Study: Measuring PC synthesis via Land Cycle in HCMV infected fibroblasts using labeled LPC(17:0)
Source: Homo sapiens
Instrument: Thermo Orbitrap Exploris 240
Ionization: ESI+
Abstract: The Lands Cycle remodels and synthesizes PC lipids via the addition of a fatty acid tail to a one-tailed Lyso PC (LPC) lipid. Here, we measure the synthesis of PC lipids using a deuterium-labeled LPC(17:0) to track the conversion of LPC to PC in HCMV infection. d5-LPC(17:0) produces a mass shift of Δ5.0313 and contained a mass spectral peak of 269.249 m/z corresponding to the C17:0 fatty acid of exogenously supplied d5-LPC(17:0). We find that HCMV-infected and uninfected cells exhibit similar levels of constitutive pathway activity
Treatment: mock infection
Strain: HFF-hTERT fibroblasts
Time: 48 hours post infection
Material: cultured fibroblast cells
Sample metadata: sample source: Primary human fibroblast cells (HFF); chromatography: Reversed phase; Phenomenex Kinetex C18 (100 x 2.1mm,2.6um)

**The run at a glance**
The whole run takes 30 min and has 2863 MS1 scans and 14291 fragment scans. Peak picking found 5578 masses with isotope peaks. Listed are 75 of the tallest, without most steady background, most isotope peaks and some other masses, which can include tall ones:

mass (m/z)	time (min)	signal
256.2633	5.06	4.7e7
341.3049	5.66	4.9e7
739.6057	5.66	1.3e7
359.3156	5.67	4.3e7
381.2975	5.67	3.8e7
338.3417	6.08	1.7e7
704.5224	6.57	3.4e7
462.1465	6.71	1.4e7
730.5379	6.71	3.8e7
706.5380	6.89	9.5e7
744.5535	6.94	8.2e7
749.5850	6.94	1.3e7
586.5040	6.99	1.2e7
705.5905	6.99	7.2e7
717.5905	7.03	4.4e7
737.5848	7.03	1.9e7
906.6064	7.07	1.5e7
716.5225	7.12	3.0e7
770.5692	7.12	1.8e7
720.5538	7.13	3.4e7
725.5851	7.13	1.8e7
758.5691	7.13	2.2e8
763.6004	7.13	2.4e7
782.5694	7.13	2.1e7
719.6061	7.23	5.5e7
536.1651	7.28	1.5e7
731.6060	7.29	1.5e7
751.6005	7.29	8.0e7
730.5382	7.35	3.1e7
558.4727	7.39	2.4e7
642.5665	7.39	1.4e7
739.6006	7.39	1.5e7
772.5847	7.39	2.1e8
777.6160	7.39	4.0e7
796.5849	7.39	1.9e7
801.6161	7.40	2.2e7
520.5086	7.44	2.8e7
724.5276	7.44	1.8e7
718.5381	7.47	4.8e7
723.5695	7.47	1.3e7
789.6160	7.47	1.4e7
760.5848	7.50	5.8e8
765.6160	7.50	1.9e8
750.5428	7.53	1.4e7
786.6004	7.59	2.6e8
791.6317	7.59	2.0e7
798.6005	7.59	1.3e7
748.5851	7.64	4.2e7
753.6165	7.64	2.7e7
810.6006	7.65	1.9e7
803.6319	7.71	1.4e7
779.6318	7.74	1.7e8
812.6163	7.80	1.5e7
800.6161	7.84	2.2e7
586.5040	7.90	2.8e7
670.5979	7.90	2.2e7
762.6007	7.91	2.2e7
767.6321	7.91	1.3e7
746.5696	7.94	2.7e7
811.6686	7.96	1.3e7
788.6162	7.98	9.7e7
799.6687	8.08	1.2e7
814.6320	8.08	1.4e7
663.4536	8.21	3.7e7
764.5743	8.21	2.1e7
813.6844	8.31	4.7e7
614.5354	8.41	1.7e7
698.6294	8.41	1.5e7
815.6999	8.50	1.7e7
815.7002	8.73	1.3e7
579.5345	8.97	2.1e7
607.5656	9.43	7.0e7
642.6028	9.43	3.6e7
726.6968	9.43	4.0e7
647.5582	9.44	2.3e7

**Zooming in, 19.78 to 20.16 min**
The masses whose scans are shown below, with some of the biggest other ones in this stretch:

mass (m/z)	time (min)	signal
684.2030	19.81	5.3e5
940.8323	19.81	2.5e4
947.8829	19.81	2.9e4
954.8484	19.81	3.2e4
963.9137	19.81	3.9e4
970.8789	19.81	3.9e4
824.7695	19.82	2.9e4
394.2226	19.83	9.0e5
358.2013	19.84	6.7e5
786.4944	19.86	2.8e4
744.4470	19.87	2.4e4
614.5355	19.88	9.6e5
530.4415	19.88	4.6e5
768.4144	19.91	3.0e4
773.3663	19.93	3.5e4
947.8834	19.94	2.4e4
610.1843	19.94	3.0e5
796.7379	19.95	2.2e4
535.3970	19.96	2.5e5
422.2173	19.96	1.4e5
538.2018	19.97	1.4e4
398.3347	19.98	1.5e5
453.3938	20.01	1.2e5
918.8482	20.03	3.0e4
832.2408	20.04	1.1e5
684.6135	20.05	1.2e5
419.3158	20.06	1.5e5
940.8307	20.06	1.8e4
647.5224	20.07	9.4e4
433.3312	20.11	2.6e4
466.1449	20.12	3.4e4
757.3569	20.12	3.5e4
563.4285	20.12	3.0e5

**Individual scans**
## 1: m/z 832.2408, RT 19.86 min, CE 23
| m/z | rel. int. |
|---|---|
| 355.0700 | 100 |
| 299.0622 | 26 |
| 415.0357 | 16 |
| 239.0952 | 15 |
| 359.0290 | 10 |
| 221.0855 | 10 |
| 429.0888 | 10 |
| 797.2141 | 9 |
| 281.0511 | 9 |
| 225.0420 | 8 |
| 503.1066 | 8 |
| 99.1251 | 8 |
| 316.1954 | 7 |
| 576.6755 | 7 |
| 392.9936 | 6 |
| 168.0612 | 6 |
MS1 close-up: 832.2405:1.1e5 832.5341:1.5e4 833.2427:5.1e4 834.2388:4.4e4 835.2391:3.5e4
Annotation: Reads as siloxane background ion.

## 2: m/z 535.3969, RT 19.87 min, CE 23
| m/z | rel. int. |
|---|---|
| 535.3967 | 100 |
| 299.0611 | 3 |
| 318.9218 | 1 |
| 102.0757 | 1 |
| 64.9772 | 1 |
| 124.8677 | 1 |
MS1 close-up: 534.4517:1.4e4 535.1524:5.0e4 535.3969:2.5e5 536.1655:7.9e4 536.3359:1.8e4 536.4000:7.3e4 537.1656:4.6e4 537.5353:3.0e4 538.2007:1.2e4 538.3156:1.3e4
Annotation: Reads as siloxane background ion. This scan alone may not settle the call.

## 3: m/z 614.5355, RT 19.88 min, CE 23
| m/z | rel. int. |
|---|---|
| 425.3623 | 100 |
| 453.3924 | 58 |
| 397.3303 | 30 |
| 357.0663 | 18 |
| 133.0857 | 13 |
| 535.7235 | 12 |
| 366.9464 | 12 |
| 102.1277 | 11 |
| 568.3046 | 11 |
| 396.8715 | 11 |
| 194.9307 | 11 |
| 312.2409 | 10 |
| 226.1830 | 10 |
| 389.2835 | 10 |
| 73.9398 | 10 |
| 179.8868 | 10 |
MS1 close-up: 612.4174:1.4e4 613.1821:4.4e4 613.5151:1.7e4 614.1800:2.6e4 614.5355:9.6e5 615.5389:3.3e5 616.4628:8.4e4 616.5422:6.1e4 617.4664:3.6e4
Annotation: Ion C36H72NO6+, likely [M+NH4]+ of C36H68O6; structure open. This scan alone may not settle the call.
Peaks: 397.3303 = C24H45O4+; 425.3623 = C26H49O4+ (C10H23NO2 lost); 453.3924 = C28H53O4+ (C8H19NO2 lost)

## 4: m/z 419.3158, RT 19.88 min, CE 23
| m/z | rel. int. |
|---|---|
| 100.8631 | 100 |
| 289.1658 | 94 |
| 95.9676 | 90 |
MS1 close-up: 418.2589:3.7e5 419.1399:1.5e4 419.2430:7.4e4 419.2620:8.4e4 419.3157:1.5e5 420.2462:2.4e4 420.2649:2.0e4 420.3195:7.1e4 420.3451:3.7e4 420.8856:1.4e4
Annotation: Ion formula probably C26H43O4+. This scan alone may not settle the call. The spectrum may be mixed.

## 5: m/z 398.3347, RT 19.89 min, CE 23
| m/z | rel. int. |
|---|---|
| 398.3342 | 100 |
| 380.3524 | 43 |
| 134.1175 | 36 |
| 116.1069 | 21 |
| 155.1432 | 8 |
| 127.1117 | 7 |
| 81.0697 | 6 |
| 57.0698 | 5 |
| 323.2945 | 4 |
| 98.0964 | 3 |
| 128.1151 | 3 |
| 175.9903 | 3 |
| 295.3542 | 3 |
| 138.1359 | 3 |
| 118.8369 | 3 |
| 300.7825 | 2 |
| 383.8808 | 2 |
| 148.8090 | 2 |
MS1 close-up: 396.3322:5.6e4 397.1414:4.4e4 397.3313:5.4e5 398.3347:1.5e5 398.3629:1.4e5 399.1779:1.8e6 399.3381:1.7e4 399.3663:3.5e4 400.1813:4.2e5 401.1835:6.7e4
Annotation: The ion is C24H45O4+. What was isolated is the M+1 isotope of that ion.

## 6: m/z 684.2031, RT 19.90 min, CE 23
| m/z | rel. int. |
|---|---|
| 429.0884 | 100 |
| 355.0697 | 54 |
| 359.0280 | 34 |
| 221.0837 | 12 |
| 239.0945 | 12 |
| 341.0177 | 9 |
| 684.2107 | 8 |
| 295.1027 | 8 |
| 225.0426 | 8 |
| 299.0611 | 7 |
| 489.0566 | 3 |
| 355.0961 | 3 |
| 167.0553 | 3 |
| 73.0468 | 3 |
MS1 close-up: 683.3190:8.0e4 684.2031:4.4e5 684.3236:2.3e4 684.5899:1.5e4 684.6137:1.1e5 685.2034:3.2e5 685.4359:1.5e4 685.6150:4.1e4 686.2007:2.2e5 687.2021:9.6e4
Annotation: Reads as siloxane background ion.

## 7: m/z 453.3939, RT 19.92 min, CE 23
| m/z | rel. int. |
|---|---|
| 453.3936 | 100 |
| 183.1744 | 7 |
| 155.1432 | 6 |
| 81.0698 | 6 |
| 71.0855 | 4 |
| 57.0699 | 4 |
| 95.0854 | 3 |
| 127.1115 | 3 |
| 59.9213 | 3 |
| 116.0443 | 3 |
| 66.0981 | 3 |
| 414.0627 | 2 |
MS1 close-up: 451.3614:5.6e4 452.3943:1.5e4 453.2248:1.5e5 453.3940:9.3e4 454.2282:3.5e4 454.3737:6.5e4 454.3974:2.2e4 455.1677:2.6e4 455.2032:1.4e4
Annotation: Ion formula probably C28H53O4+. The spectrum may be mixed.
Peaks: 57.0699 = C4H9+; 71.0855 = C5H11+; 81.0698 = C6H9+; 95.0854 = C7H11+; 127.1115 = C8H15O+; 155.1432 = C10H19O+; 183.1744 = C12H23O+; 453.3936 = precursor

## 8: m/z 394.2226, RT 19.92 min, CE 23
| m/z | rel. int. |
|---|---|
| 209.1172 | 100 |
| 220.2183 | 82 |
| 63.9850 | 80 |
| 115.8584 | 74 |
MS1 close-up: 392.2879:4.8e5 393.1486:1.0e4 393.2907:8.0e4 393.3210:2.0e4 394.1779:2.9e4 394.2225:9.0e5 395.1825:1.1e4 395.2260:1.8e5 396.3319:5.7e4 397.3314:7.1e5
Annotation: Ion formula probably C21H32NO6+. This scan alone may not settle the call.
Peaks: 209.1172 = C12H17O3+ (C9H15NO3 lost)
Ranked candidates for C21H28O6 [M+NH4]+: Bisphenol A bis(2,3-dihydroxypropyl) ether, CC(C)(c1ccc(OCC(O)CO)cc1)c1ccc(OCC(O)CO)cc1 (10%); something else (90%)

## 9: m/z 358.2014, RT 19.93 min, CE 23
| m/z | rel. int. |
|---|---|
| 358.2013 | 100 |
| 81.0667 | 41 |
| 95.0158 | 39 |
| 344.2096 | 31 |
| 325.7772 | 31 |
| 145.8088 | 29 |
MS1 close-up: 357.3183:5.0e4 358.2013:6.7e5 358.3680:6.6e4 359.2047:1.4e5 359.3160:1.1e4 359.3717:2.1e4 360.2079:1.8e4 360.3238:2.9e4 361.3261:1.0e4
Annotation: Ion formula probably C21H28NO4+. This scan alone may not settle the call.

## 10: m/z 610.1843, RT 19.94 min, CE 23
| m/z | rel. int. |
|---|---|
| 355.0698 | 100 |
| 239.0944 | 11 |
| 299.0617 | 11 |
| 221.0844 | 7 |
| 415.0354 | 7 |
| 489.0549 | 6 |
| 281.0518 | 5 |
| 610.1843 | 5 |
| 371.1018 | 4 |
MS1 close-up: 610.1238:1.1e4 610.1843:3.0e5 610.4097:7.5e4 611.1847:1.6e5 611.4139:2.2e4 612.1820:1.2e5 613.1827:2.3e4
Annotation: Reads as siloxane background ion.

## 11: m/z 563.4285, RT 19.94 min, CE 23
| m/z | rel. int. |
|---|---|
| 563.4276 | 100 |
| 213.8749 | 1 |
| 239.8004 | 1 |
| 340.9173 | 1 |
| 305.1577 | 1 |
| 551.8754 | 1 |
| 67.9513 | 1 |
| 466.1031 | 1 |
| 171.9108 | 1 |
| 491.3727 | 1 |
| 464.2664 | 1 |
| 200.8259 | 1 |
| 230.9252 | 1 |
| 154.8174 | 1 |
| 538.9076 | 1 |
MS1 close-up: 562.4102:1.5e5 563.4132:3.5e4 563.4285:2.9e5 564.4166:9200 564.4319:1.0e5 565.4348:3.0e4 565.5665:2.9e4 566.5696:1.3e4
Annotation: The ion is C32H60NaO6+. This scan alone may not settle the call.

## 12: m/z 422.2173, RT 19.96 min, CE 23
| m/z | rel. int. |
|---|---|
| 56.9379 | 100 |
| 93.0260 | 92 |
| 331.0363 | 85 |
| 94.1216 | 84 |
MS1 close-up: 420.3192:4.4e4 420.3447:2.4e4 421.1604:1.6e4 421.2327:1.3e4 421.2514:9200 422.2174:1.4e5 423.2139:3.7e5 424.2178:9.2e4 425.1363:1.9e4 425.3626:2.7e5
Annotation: Ion formula probably C22H32NO7+. Another ion of the same compound would help confirm this. Some main peaks are unassigned, so the spectrum may be mixed.

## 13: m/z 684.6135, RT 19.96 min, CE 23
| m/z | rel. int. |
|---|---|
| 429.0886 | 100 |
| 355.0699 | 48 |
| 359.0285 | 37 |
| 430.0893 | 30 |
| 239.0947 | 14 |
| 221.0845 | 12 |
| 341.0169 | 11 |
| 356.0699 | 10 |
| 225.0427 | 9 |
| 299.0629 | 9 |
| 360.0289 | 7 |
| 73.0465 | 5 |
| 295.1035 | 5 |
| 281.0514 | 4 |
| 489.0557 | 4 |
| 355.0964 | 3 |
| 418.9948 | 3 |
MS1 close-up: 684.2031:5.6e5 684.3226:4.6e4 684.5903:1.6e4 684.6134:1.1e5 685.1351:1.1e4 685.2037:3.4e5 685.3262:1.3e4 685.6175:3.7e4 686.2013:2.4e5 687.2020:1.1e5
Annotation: Reads as siloxane background ion. The spectrum may be mixed.

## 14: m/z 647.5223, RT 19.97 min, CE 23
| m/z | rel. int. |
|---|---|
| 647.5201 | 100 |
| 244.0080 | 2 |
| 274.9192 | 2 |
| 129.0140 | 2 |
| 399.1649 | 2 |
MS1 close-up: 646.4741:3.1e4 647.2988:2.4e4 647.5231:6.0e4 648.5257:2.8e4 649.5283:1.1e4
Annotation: The ion is C38H72NaO6+. Another ion of the same compound would help confirm this.

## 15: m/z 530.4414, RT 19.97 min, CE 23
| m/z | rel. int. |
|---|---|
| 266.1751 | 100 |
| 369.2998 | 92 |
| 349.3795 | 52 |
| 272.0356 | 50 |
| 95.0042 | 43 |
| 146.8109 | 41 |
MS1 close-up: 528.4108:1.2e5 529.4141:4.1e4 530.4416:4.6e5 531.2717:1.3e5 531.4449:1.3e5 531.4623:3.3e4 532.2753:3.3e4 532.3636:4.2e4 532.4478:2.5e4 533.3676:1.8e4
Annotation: Ion formula probably C30H60NO6+.
Peaks: 266.1751 = C15H24NO3+; 369.2998 = C22H41O4+ (C8H19NO2 lost)

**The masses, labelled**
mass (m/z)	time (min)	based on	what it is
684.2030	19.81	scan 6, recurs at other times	probably a siloxane background ion (perhaps background, or a peak's tail)
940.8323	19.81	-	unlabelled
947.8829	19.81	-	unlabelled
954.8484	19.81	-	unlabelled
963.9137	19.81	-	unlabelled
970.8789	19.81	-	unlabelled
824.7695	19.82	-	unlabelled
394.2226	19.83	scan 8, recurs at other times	tentatively C21H32NO6+ (perhaps background, or a peak's tail)
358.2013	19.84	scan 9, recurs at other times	tentatively C21H28NO4+ (perhaps background, or a peak's tail)
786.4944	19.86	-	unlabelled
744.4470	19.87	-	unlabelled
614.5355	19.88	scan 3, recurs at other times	probably C36H68O6 [M+NH4]+ (perhaps background, or a peak's tail)
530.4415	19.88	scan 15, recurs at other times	tentatively C30H60NO6+ (perhaps background, or a peak's tail)
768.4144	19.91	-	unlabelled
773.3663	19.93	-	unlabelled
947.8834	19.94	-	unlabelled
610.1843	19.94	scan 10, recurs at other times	probably a siloxane background ion (perhaps background, or a peak's tail)
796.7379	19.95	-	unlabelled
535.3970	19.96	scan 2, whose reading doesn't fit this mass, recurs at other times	unlabelled (perhaps background, or a peak's tail)
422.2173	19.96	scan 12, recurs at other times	tentatively C22H32NO7+ (the spectrum may be mixed) (perhaps background, or a peak's tail)
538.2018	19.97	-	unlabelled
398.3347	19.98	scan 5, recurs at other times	perhaps an isotope peak of C24H45O4+ (perhaps background, or a peak's tail)
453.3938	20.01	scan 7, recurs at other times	tentatively C28H53O4+ (the spectrum may be mixed) (perhaps background, or a peak's tail)
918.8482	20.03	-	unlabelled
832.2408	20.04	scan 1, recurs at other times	probably a siloxane background ion (perhaps background, or a peak's tail)
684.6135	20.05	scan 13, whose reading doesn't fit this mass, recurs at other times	unlabelled (perhaps background, or a peak's tail)
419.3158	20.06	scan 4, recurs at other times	tentatively C26H43O4+ (the spectrum may be mixed) (perhaps background, or a peak's tail)
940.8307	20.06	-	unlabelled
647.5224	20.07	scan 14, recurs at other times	probably C38H72NaO6+ (perhaps background, or a peak's tail)
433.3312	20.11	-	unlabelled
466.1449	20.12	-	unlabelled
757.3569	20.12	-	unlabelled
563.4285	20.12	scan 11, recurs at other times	probably C32H60NaO6+ (perhaps background, or a peak's tail)